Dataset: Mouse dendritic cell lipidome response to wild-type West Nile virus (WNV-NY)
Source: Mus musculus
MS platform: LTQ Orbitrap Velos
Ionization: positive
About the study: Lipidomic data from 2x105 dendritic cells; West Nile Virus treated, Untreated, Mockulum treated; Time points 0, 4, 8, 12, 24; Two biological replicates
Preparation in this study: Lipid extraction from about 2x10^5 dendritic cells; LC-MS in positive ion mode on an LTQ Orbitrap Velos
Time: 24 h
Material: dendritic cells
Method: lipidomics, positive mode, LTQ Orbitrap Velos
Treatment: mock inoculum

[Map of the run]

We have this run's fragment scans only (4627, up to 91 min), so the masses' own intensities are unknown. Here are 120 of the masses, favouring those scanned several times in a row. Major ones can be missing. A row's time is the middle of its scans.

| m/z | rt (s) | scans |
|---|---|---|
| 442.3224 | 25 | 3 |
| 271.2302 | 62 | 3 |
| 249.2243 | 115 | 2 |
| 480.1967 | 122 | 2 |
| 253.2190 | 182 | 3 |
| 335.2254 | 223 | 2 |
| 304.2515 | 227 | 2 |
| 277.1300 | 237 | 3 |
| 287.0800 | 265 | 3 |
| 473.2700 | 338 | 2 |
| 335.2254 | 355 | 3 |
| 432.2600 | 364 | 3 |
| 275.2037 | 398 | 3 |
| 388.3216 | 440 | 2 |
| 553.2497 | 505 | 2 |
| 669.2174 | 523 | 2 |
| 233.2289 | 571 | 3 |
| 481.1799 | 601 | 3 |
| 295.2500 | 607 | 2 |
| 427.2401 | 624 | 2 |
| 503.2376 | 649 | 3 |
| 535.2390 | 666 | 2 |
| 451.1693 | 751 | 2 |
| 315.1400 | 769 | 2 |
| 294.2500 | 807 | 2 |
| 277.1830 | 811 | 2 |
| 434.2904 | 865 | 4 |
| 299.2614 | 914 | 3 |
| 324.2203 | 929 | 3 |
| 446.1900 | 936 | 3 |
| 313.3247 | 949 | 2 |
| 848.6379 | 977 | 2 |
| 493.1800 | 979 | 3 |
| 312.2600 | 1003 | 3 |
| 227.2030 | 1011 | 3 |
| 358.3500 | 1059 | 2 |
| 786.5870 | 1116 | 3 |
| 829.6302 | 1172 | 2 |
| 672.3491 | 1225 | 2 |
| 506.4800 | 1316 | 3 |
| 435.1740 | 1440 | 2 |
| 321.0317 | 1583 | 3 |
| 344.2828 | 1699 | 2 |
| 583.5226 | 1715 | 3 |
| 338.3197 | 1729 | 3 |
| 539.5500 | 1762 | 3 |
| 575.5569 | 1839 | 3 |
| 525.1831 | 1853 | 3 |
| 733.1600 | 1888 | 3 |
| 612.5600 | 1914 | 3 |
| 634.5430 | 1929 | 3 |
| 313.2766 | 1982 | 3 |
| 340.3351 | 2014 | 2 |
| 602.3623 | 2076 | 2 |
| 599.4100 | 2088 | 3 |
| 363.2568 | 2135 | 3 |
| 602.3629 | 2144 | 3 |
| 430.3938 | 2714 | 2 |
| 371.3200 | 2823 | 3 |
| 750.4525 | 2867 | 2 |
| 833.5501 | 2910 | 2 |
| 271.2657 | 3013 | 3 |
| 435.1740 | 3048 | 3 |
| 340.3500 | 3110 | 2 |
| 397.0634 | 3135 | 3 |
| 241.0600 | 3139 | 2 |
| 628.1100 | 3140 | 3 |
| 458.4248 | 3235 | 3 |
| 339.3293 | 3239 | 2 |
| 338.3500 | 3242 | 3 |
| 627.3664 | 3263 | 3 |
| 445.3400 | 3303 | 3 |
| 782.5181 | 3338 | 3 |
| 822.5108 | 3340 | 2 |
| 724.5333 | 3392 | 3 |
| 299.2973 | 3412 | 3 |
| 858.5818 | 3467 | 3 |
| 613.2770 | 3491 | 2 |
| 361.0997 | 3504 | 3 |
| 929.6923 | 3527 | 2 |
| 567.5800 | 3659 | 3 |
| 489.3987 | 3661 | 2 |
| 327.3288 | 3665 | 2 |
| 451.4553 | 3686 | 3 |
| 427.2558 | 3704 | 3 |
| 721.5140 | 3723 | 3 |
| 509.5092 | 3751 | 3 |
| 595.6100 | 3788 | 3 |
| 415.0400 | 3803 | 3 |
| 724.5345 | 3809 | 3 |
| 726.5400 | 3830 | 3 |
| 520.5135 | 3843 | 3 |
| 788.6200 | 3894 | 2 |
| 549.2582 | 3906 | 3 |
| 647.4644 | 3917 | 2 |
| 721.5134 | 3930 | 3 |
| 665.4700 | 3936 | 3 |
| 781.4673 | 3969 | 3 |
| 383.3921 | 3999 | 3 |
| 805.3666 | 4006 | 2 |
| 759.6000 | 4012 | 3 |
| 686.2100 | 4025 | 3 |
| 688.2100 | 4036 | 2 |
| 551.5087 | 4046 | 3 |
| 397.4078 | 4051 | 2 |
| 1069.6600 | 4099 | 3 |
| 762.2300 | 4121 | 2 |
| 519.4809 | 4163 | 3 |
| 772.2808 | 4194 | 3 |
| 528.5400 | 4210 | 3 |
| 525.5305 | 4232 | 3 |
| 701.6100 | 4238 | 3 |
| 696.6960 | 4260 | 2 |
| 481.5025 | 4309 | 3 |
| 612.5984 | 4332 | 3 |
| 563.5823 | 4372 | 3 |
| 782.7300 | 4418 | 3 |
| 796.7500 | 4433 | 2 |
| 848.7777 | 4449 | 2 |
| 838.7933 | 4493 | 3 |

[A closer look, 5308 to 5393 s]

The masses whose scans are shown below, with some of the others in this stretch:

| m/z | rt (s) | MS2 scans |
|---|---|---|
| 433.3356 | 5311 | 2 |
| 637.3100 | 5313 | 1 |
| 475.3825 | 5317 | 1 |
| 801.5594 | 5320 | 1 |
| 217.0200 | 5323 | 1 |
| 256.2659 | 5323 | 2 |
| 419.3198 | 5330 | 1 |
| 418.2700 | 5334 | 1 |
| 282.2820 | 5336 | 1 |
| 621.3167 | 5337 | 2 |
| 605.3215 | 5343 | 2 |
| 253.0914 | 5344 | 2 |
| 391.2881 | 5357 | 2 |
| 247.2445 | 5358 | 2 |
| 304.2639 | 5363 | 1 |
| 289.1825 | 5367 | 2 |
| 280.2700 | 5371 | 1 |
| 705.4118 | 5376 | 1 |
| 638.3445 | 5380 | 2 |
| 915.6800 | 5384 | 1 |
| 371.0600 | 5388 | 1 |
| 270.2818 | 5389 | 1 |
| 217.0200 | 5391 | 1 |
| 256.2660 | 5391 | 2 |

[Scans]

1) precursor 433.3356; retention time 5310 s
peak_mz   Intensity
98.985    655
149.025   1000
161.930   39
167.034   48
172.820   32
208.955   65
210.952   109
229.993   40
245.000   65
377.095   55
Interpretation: Best ion formula, uncertain: C27H45O4+. Estimated probability 0.58.
Possible structures for C27H44O4 [M+H]+ (probability):
- 2-O-decyl 1-O-nonyl benzene-1,2-dicarboxylate, CCCCCCCCCCOC(=O)c1ccccc1C(=O)OCCCCCCCCC 16%
- other 84%

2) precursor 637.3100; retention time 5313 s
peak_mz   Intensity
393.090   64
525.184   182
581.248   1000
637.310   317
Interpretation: Candidate ion formulas, none certain: C33H49O10S+ 0.21. Precursor loses C4H8 to 581.248.

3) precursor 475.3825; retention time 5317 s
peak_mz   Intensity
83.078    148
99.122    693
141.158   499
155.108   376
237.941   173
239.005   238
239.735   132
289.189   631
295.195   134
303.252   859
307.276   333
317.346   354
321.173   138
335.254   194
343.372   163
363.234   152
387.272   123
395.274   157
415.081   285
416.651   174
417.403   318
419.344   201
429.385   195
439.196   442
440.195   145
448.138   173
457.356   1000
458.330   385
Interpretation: Low-mass fragments fit 155.108 C9H15O2+.

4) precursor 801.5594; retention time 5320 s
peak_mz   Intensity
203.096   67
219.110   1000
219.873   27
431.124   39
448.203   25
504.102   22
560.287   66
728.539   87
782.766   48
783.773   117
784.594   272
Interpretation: C48H73N4O6+; most likely C48H69N3O6 as [M+NH4]+. No structure assigned. Another ion of the same compound would help confirm this. Estimated probability 0.71.

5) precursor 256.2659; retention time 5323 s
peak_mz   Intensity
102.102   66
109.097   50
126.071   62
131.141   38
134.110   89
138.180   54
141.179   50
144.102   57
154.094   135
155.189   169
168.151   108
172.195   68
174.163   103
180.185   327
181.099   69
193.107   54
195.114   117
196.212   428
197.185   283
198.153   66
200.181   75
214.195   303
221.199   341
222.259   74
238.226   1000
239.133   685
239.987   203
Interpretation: Best ion formula, uncertain: C16H34NO+. A better scan would help confirm this. Some main peaks are unassigned, so the spectrum may be mixed.

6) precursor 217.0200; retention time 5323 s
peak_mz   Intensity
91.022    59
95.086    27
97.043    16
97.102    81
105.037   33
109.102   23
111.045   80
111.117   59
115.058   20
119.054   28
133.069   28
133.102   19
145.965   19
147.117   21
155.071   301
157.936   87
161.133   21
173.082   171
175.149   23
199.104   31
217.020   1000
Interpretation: No confident match or formula.

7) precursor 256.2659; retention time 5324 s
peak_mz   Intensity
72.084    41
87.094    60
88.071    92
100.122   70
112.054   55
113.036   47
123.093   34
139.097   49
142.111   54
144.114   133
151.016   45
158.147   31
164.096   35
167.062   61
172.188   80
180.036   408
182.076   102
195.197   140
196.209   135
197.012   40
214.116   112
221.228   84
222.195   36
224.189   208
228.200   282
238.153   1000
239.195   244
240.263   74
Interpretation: Best ion formula, uncertain: C16H34NO+. Some main peaks are unassigned, so the spectrum may be mixed.

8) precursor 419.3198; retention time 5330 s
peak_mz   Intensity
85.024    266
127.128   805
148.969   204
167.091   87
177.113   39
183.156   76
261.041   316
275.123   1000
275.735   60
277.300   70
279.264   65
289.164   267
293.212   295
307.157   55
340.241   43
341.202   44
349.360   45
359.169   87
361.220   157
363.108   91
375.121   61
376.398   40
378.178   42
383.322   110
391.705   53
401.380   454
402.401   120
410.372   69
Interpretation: Best ion formula, uncertain: C26H43O4+. Some main peaks are unassigned, so the spectrum may be mixed.

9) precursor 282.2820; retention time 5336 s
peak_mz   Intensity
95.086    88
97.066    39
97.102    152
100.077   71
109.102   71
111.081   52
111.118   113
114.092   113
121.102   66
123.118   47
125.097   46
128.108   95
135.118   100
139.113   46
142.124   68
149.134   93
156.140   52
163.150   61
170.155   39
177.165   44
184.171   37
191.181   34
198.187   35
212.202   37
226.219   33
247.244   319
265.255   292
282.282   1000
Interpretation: Assigned ions: 265.255 C18H33O+, 247.244 C18H31+, 97.102 C7H13+. Tentatively the lipid FA 18:1 amide (C18H35NO, [M+H]+). Estimated probability 0.53.

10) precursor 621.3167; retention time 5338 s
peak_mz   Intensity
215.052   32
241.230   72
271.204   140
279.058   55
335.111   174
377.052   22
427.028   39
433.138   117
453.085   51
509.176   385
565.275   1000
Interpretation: Composition C33H51O7P2+; not identified further. A better scan would help confirm this. Some main peaks are unassigned, so the spectrum may be mixed.

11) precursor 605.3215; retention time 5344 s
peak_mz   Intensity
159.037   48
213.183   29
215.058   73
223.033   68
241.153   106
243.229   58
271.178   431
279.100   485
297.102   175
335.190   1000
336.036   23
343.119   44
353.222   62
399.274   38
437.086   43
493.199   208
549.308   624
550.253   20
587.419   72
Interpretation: Composition C33H51O6P2+; not identified further. A better scan would help confirm this.

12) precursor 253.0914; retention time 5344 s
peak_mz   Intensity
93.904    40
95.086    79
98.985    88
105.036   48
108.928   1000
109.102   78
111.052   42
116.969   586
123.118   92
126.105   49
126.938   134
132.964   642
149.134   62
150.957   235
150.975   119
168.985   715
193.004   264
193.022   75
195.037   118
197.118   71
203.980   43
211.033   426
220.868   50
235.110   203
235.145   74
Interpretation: Low-mass fragments fit 149.134 C11H17+, 109.102 C8H13+, 95.086 C7H11+.

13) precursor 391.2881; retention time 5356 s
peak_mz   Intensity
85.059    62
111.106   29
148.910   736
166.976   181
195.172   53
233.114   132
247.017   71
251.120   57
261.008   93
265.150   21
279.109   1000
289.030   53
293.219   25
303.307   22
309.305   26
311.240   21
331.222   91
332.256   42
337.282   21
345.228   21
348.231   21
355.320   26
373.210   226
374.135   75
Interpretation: Best ion formula, uncertain: C24H39O4+. Some main peaks are unassigned, so the spectrum may be mixed.

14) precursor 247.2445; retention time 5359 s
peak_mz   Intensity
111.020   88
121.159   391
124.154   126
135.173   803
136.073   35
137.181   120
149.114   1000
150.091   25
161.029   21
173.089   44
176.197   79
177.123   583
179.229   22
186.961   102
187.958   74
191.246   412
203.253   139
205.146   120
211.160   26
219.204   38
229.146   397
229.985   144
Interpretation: Composition C18H31+; not identified further. A better scan would help confirm this. Some main peaks are unassigned, so the spectrum may be mixed.

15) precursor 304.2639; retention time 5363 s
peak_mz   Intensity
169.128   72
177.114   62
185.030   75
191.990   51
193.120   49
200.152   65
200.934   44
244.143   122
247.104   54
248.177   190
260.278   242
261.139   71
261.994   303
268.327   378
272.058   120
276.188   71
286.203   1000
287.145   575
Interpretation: Composition C18H35NNaO+; not identified further. Another ion of the same compound would help confirm this. Some main peaks are unassigned, so the spectrum may be mixed.

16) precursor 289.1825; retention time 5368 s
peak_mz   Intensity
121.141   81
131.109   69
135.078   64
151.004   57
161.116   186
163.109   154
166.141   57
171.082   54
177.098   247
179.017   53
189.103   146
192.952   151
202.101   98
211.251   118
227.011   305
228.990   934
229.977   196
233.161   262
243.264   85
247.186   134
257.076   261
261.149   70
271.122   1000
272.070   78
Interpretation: Low-mass fragments fit 171.082 C12H11O+.

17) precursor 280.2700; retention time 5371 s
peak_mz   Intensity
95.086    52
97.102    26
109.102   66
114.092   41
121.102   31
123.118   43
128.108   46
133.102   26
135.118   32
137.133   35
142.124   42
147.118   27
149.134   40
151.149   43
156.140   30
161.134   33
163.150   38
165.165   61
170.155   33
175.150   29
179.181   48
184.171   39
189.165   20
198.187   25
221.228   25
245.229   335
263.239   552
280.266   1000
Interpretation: Not annotated.

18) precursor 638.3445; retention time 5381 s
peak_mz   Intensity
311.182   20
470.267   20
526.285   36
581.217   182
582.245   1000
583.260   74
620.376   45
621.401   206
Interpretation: Best ion formula, uncertain: C33H54NO7P2+. Another ion of the same compound would help confirm this. Some main peaks are unassigned, so the spectrum may be mixed.

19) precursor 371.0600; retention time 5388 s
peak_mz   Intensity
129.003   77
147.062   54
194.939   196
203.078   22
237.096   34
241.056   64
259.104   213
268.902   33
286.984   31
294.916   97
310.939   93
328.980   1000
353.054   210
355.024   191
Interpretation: Reads as inorganic or metal-containing ion. A better scan would help confirm this. Estimated probability 0.75.

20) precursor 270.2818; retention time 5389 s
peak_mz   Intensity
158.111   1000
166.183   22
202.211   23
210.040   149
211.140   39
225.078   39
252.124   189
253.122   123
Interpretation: Best ion formula, uncertain: C17H36NO+. A better scan would help confirm this. Some main peaks are unassigned, so the spectrum may be mixed.

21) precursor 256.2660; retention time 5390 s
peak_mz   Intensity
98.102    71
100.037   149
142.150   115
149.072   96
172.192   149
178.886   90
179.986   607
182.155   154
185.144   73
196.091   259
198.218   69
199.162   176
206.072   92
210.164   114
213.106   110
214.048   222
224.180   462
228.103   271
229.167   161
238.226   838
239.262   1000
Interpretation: Best ion formula, uncertain: C16H34NO+. Some main peaks are unassigned, so the spectrum may be mixed.

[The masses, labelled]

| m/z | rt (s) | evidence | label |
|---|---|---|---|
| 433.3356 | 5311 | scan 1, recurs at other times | tentatively C27H45O4+ (perhaps background, or a peak's tail) |
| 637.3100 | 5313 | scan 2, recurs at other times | no label (perhaps background, or a peak's tail) |
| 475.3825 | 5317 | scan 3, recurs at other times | no label (perhaps background, or a peak's tail) |
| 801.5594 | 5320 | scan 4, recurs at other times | probably C48H69N3O6 [M+NH4]+ (perhaps background, or a peak's tail) |
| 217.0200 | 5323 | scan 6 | no label |
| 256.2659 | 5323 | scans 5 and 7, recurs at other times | tentatively C16H34NO+ (the spectrum may be mixed) (perhaps background, or a peak's tail) |
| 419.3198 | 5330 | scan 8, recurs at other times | tentatively C26H43O4+ (the spectrum may be mixed) (perhaps background, or a peak's tail) |
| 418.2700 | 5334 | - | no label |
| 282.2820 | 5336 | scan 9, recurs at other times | tentatively FA 18:1 amide, C18H35NO [M+H]+, usually a lab contaminant (perhaps background, or a peak's tail) |
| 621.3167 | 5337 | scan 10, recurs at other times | probably C33H51O7P2+ (the spectrum may be mixed) (perhaps background, or a peak's tail) |
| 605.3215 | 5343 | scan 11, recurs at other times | probably C33H51O6P2+ (perhaps background, or a peak's tail) |
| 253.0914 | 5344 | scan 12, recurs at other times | no label (perhaps background, or a peak's tail) |
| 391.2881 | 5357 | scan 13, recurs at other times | tentatively C24H39O4+ (the spectrum may be mixed) (perhaps background, or a peak's tail) |
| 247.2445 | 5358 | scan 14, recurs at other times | probably C18H31+ (the spectrum may be mixed) (perhaps background, or a peak's tail) |
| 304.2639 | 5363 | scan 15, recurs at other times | probably C18H35NNaO+ (the spectrum may be mixed) (perhaps background, or a peak's tail) |
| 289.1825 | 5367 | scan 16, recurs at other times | no label (perhaps background, or a peak's tail) |
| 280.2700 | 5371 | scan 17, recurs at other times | no label (perhaps background, or a peak's tail) |
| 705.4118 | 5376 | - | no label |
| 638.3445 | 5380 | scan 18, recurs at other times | tentatively C33H54NO7P2+ (the spectrum may be mixed) (perhaps background, or a peak's tail) |
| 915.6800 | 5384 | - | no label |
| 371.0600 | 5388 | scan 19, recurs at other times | probably an inorganic or metal-containing ion (perhaps background, or a peak's tail) |
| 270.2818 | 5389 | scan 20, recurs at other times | tentatively C17H36NO+ (the spectrum may be mixed) (perhaps background, or a peak's tail) |
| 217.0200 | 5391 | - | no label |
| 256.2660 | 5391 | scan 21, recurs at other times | tentatively C16H34NO+ (the spectrum may be mixed) (perhaps background, or a peak's tail) |